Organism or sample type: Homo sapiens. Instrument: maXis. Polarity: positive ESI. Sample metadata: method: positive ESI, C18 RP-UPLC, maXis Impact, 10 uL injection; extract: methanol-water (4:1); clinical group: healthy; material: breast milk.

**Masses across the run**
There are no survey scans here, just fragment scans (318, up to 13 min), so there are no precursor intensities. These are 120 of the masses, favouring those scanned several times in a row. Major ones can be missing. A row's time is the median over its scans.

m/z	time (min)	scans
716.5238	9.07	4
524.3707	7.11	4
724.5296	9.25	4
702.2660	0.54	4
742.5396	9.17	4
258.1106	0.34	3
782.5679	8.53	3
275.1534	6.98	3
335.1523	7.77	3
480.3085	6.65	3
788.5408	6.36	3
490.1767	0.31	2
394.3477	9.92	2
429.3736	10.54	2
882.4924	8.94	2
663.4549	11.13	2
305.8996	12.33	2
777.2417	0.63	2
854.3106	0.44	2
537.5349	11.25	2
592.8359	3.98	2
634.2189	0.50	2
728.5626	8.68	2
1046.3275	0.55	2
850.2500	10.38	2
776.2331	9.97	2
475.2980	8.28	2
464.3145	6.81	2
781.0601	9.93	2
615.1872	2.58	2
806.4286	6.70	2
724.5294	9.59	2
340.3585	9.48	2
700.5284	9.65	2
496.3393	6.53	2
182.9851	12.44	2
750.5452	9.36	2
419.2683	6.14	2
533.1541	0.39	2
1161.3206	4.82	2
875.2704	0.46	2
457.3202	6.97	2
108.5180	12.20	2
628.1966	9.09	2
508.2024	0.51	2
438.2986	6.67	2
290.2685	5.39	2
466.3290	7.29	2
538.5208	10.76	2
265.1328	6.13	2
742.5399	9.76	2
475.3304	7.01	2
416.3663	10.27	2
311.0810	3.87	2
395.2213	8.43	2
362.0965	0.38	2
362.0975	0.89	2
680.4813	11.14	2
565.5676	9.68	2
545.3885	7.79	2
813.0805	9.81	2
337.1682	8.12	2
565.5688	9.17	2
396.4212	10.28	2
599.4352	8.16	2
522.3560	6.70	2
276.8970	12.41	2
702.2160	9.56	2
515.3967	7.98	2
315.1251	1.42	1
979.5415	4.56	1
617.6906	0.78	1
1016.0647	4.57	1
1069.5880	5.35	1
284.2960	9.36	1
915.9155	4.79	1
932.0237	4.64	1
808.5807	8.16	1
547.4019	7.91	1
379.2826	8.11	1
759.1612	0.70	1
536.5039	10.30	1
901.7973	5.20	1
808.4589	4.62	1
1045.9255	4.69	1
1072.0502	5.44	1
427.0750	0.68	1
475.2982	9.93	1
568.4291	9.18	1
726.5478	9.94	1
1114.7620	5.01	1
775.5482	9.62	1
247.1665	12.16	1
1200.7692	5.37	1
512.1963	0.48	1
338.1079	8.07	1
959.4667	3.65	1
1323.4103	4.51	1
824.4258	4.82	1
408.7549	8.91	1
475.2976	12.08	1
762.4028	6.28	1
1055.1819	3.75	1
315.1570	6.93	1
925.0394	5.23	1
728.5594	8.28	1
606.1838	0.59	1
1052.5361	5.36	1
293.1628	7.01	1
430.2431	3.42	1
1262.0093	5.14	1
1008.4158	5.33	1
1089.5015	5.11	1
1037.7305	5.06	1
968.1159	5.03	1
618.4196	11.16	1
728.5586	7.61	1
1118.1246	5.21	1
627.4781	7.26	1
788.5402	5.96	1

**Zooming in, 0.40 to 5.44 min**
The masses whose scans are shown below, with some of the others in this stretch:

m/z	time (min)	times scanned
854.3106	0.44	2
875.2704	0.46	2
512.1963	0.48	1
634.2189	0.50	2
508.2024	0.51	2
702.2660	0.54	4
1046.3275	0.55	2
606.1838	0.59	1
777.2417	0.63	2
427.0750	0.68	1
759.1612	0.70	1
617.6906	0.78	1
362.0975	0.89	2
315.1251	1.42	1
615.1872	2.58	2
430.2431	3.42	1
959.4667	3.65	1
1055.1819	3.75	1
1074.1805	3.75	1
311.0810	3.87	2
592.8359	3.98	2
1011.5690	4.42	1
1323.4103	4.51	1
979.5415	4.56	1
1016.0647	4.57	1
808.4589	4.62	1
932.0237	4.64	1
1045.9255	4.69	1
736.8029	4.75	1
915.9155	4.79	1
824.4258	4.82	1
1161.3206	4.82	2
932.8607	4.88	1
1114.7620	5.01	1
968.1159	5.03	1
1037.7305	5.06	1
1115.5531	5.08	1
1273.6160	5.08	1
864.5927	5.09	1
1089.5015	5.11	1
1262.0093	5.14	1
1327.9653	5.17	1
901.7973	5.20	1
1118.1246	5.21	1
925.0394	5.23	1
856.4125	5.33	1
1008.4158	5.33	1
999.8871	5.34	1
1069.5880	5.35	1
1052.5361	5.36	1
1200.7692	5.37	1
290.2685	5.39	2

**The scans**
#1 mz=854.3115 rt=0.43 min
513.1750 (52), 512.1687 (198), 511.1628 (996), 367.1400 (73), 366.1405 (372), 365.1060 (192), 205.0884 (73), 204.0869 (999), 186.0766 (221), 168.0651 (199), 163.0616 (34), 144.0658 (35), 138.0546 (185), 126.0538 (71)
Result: [M+H]+ of C32H55NO25; a weak lead is Glycan LNFP I, CC(=O)NC1C(OC2C(O)C(CO)OC(OC3C(CO)OC(O)C(O)C3O)C2O)OC(CO)C(O)C1OC1OC(CO)C(O)C(O)C1OC1OC(C)C(O)C(O)C1O or something close to it. This scan alone may not settle the call.
Candidates for C32H55NO25 [M+H]+, with the chance of each:
  CC(=O)NC1C(OC2C(CO)OC(OC3C(CO)OC(O)C(O)C3O)C(O)C2O)OC(CO)C(OC2OC(CO)C(O)C(O)C2O)C1OC1OC(C)C(O)C(O)C1O: 0.03
  Glycan LNFP III, CC(=O)NC1C(OC2C(O)C(CO)OC(OC3C(CO)OC(O)C(O)C3O)C2O)OC(CO)C(OC2OC(CO)C(O)C(O)C2O)C1OC1OC(C)C(O)C(O)C1O: 0.03
  Glycan LNFP I, CC(=O)NC1C(OC2C(O)C(CO)OC(OC3C(CO)OC(O)C(O)C3O)C2O)OC(CO)C(O)C1OC1OC(CO)C(O)C(O)C1OC1OC(C)C(O)C(O)C1O: 0.03
  Lacto-N-fucopentaose-2, CC(=O)NC1C(OC2C(O)C(CO)OC(OC(C(O)CO)C(O)C(O)C=O)C2O)OC(CO)C(OC2OC(C)C(O)C(O)C2O)C1OC1OC(CO)C(O)C(O)C1O: 0.03
  something else: 0.88
Annotated peaks:
  138.0546 = C7H8NO2+
  168.0651 = C8H10NO3+
  186.0766 = C8H12NO4+
  204.0869 = C8H14NO5+
  365.1060 = C24H15NO3+•
  367.1400 = C18H23O8+

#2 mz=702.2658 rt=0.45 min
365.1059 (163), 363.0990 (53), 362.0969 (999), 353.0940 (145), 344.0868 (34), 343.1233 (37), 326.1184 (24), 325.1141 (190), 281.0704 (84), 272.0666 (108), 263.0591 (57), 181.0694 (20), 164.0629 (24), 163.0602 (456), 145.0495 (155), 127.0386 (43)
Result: By mass alone: 163.0602 C6H11O5+, 145.0495 C6H9O4+. Often a marker: 163.0602 (hexose oxonium); isomers are possible. Ranked ion formulas (unconfirmed): C37H40N3O11+, score 0.18. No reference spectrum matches.

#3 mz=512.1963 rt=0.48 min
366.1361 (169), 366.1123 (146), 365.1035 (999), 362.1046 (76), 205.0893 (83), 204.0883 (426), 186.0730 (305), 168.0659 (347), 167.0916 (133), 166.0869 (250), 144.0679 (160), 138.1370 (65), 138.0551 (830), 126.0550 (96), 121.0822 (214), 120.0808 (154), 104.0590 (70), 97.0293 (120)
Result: Tentative composition C20H34NO14+.

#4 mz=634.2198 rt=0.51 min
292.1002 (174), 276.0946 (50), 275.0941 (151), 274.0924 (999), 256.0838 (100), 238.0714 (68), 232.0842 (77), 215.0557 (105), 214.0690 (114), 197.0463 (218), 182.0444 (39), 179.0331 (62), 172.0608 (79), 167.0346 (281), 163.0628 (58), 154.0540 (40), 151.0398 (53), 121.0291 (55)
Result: [M+H]+ of C23H39NO19; a weak lead is Glycan 3'-Sialyllactose, CC(=O)NC1C(O)CC(OC2C(O)C(CO)OC(OC3C(CO)OC(O)C(O)C3O)C2O)(C(=O)O)OC1C(O)C(O)CO or something close to it.
Annotated peaks:
  121.0291 = C7H5O2+
  151.0398 = C8H7O3+
  167.0346 = C8H7O4+
  172.0608 = C7H10NO4+
  179.0331 = C9H7O4+
  197.0463 = C12H7NO2+•
  215.0557 = C9H11O6+
  238.0714 = C11H12NO5+
  274.0924 = C11H16NO7+

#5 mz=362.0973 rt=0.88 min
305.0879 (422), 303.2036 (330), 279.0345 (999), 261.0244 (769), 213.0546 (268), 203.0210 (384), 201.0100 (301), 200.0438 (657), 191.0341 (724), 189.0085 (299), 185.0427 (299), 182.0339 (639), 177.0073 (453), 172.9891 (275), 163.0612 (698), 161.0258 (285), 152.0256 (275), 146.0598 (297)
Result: Neutral losses: C6H10O5 to 200.0438, C6H12O6 to 182.0339. Formula: undetermined. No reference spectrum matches.

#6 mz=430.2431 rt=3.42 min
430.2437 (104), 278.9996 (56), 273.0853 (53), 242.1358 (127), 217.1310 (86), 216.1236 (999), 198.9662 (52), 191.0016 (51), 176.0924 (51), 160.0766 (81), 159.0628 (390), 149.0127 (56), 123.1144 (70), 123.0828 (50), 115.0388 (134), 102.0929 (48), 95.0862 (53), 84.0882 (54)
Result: Tentative composition C21H36NO8+.
Annotated peaks:
  95.0862 = C7H11+
  115.0388 = C5H7O3+
  160.0766 = C10H10NO+
  176.0924 = C7H14NO4+
  216.1236 = C10H18NO4+
  430.2437 = C21H36NO8+ (precursor)

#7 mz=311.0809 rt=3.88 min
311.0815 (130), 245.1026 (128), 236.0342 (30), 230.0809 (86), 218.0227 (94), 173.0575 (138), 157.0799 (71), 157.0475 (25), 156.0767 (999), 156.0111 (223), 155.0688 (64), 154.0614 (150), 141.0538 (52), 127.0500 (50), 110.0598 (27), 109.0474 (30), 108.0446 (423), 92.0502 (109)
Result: Likely Sulfadimethoxine, COc1cc(NS(=O)(=O)c2ccc(N)cc2)nc(OC)n1 (C12H14N4O4S, [M+H]+). Likely class: Benzene and substituted derivatives.
Candidates for C12H14N4O4S [M+H]+, with the chance of each:
  Sulfadimethoxine, COc1cc(NS(=O)(=O)c2ccc(N)cc2)nc(OC)n1: 0.79
  sulphamoprine, COc1cc(OC)nc(NS(=O)(=O)c2ccc(N)cc2)n1: 0.09
  Sulfadoxine, COc1ncnc(NS(=O)(=O)c2ccc(N)cc2)c1OC: 0.05
  something else: 0.07
Annotated peaks:
  92.0502 = C6H6N+ (piece *c1ccc(N)cc1)
  108.0446 = C6H6NO+
  127.0500 = C5H7N2O2+
  141.0538 = C7H9O3+
  154.0614 = C6H8N3O2+ (piece *Nc1cc(OC)nc(OC)n1)
  156.0111 = C6H6NO2S+ (piece *S(=O)(=O)c1ccc(N)cc1)
  156.0767 = C6H10N3O2+ (piece *Nc1cc(OC)nc(OC)n1)
  173.0575 = C9H7N3O+•
  218.0227 = C6H8N3O4S+ (piece *S(=O)(=O)Nc1cc(OC)nc(OC)n1)
  245.1026 = C12H13N4O2+ (H2O2S lost)
  311.0815 = C12H15N4O4S+ (precursor)

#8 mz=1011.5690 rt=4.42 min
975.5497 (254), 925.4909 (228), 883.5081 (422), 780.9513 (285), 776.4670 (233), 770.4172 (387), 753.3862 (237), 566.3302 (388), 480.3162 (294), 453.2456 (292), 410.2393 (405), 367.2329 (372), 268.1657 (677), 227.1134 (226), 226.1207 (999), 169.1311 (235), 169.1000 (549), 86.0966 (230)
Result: Neutral losses: 2 H2O to 975.5497. By mass alone: 86.0966 C5H12N+. Often a marker: 86.0966 (leucine or isoleucine immonium); isomers are possible. Formula: undetermined. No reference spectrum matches.

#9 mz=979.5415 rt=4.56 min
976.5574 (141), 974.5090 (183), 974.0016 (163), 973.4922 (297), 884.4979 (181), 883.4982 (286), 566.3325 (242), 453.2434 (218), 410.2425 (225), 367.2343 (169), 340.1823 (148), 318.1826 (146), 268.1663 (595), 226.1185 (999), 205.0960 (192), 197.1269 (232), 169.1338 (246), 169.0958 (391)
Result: By mass alone: 169.1338 C9H17N2O+. Formula: undetermined. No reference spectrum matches.

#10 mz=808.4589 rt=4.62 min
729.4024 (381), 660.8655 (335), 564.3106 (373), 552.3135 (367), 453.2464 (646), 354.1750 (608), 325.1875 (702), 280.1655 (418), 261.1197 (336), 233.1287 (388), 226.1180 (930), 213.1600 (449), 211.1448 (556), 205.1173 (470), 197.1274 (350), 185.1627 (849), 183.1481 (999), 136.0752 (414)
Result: Formula: undetermined. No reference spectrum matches.

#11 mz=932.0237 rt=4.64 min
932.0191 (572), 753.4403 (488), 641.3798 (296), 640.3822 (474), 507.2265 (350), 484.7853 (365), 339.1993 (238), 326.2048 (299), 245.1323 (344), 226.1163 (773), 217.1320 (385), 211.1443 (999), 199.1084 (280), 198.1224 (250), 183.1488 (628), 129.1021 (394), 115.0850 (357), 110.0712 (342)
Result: By mass alone: 129.1021 C6H13N2O+, 110.0712 C5H8N3+. Often a marker: 110.0712 (histidine immonium); isomers are possible. Formula: undetermined. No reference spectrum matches.

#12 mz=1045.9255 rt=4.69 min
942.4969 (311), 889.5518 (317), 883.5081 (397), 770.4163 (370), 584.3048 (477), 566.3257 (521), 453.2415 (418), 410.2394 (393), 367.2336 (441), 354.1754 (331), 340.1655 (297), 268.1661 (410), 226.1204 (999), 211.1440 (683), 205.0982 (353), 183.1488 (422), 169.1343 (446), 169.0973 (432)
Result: By mass alone: 169.0973 C8H13N2O2+. Formula: undetermined. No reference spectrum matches.

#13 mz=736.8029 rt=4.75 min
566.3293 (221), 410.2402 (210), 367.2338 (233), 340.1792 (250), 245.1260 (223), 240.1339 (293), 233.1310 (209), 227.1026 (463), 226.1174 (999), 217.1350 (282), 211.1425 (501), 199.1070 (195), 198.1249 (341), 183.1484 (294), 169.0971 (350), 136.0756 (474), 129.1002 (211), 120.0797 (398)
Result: By mass alone: 169.0971 C8H13N2O2+, 136.0756 C8H10NO+. Often a marker: 136.0756 (tyrosine immonium); isomers are possible. Formula: undetermined. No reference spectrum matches.

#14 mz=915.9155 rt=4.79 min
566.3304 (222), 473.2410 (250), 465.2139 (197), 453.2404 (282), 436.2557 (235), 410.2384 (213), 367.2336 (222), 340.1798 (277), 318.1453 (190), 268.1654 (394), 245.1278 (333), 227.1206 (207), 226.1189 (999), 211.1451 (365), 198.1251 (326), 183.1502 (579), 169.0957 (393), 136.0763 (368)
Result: By mass alone: 136.0763 C8H10NO+. Often a marker: 136.0763 (tyrosine immonium); isomers are possible. Formula: undetermined. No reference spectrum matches.

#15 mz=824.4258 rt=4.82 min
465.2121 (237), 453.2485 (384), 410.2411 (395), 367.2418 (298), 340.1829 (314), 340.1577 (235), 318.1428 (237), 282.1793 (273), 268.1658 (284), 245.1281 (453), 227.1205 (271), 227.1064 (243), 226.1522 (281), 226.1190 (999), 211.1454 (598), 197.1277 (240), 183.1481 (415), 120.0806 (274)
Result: By mass alone: 120.0806 C8H10N+. Often a marker: 120.0806 (phenylalanine immonium); isomers are possible. Formula: undetermined. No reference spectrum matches.

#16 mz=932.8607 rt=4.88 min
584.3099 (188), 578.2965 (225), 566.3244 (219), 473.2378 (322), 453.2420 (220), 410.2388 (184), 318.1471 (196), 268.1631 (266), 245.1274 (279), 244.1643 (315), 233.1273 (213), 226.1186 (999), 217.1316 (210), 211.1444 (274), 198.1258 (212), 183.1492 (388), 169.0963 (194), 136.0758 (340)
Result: Tentative composition C59H114NO6+. This scan alone may not settle the call.

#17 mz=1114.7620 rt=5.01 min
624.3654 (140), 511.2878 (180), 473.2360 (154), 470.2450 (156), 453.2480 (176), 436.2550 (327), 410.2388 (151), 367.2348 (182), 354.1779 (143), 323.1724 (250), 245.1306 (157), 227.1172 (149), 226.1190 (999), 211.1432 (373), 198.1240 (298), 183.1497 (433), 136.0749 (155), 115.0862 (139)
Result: By mass alone: 115.0862 C5H11N2O+. Formula: undetermined. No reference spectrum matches.

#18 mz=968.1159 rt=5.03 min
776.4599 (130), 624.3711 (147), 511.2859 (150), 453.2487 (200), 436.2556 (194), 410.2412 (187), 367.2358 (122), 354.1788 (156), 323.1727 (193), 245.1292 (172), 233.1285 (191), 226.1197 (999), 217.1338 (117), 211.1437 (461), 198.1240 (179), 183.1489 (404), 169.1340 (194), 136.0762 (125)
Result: By mass alone: 169.1340 C9H17N2O+, 136.0762 C8H10NO+. Formula: undetermined. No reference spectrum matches.

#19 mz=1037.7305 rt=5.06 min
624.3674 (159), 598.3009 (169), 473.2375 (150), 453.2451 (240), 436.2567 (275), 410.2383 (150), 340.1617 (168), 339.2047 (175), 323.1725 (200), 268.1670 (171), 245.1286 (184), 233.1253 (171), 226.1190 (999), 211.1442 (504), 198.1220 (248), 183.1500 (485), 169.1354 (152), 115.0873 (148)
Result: Formula: undetermined. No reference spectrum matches.

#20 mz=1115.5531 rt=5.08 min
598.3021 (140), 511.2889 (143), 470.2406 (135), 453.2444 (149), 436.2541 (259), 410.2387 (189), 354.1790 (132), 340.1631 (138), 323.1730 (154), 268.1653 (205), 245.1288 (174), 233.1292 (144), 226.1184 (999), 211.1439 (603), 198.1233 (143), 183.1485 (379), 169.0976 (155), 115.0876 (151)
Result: By mass alone: 169.0976 C8H13N2O2+. Formula: undetermined. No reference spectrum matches.

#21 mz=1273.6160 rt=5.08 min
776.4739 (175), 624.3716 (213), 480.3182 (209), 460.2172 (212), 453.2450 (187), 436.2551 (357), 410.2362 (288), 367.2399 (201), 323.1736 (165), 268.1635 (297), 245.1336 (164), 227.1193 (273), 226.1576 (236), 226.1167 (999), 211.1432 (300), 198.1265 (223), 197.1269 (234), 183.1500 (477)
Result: Formula: undetermined. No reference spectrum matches.

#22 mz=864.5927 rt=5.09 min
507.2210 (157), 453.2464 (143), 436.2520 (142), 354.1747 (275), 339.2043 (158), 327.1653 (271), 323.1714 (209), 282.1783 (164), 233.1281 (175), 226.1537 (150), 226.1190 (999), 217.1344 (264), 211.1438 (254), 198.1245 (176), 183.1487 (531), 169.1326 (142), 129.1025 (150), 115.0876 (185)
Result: By mass alone: 129.1025 C6H13N2O+. Formula: undetermined. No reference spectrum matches.

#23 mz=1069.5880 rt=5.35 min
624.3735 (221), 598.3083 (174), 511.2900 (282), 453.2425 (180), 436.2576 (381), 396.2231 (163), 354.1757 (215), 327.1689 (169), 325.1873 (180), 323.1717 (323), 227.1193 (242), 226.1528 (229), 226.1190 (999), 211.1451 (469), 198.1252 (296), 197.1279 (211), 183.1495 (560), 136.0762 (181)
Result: By mass alone: 136.0762 C8H10NO+. Often a marker: 136.0762 (tyrosine immonium); isomers are possible. Formula: undetermined. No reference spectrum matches.

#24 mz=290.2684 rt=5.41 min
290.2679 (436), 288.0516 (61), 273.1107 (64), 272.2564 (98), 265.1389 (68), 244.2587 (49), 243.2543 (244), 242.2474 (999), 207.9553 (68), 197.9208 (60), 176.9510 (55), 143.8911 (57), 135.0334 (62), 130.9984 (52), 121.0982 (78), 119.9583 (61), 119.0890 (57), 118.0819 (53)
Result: Composition C16H36NO3+; not identified further. This scan alone may not settle the call.
Annotated peaks:
  242.2474 = C15H32NO+ (CH4O2 lost)
  290.2679 = C16H36NO3+ (precursor)

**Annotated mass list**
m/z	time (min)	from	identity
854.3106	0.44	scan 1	tentatively Glycan LNFP I or an isomer, C32H55NO25 [M+H]+
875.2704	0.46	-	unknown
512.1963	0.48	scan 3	tentatively C20H34NO14+
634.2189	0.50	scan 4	tentatively Glycan 3'-Sialyllactose or an isomer, C23H39NO19 [M+H]+
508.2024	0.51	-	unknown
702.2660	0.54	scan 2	unknown
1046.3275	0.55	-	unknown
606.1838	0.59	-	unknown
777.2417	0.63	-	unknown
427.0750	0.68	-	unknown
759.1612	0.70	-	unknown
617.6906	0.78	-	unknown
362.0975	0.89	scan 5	unknown
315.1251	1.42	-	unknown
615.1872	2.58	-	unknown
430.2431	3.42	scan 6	tentatively C21H36NO8+
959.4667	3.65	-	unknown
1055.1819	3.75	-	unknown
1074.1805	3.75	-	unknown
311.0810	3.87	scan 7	likely Sulfadimethoxine, C12H14N4O4S [M+H]+, often an added standard
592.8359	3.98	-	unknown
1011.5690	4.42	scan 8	unknown
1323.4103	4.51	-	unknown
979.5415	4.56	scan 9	unknown
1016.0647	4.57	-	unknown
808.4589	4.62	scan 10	unknown
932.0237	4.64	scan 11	unknown
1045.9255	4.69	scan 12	unknown
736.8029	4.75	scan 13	unknown
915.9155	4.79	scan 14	unknown
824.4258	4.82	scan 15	unknown
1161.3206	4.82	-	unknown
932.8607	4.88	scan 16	tentatively C59H114NO6+
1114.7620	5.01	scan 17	unknown
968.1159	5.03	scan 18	unknown
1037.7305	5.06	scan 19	unknown
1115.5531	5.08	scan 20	unknown
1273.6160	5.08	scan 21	unknown
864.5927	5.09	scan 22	unknown
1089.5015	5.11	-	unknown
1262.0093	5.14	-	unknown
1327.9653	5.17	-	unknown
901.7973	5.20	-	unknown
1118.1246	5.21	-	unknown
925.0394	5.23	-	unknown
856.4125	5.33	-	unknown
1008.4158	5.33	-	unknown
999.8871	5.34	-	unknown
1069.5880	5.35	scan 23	unknown
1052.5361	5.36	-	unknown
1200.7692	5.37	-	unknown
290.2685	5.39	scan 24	probably C16H36NO3+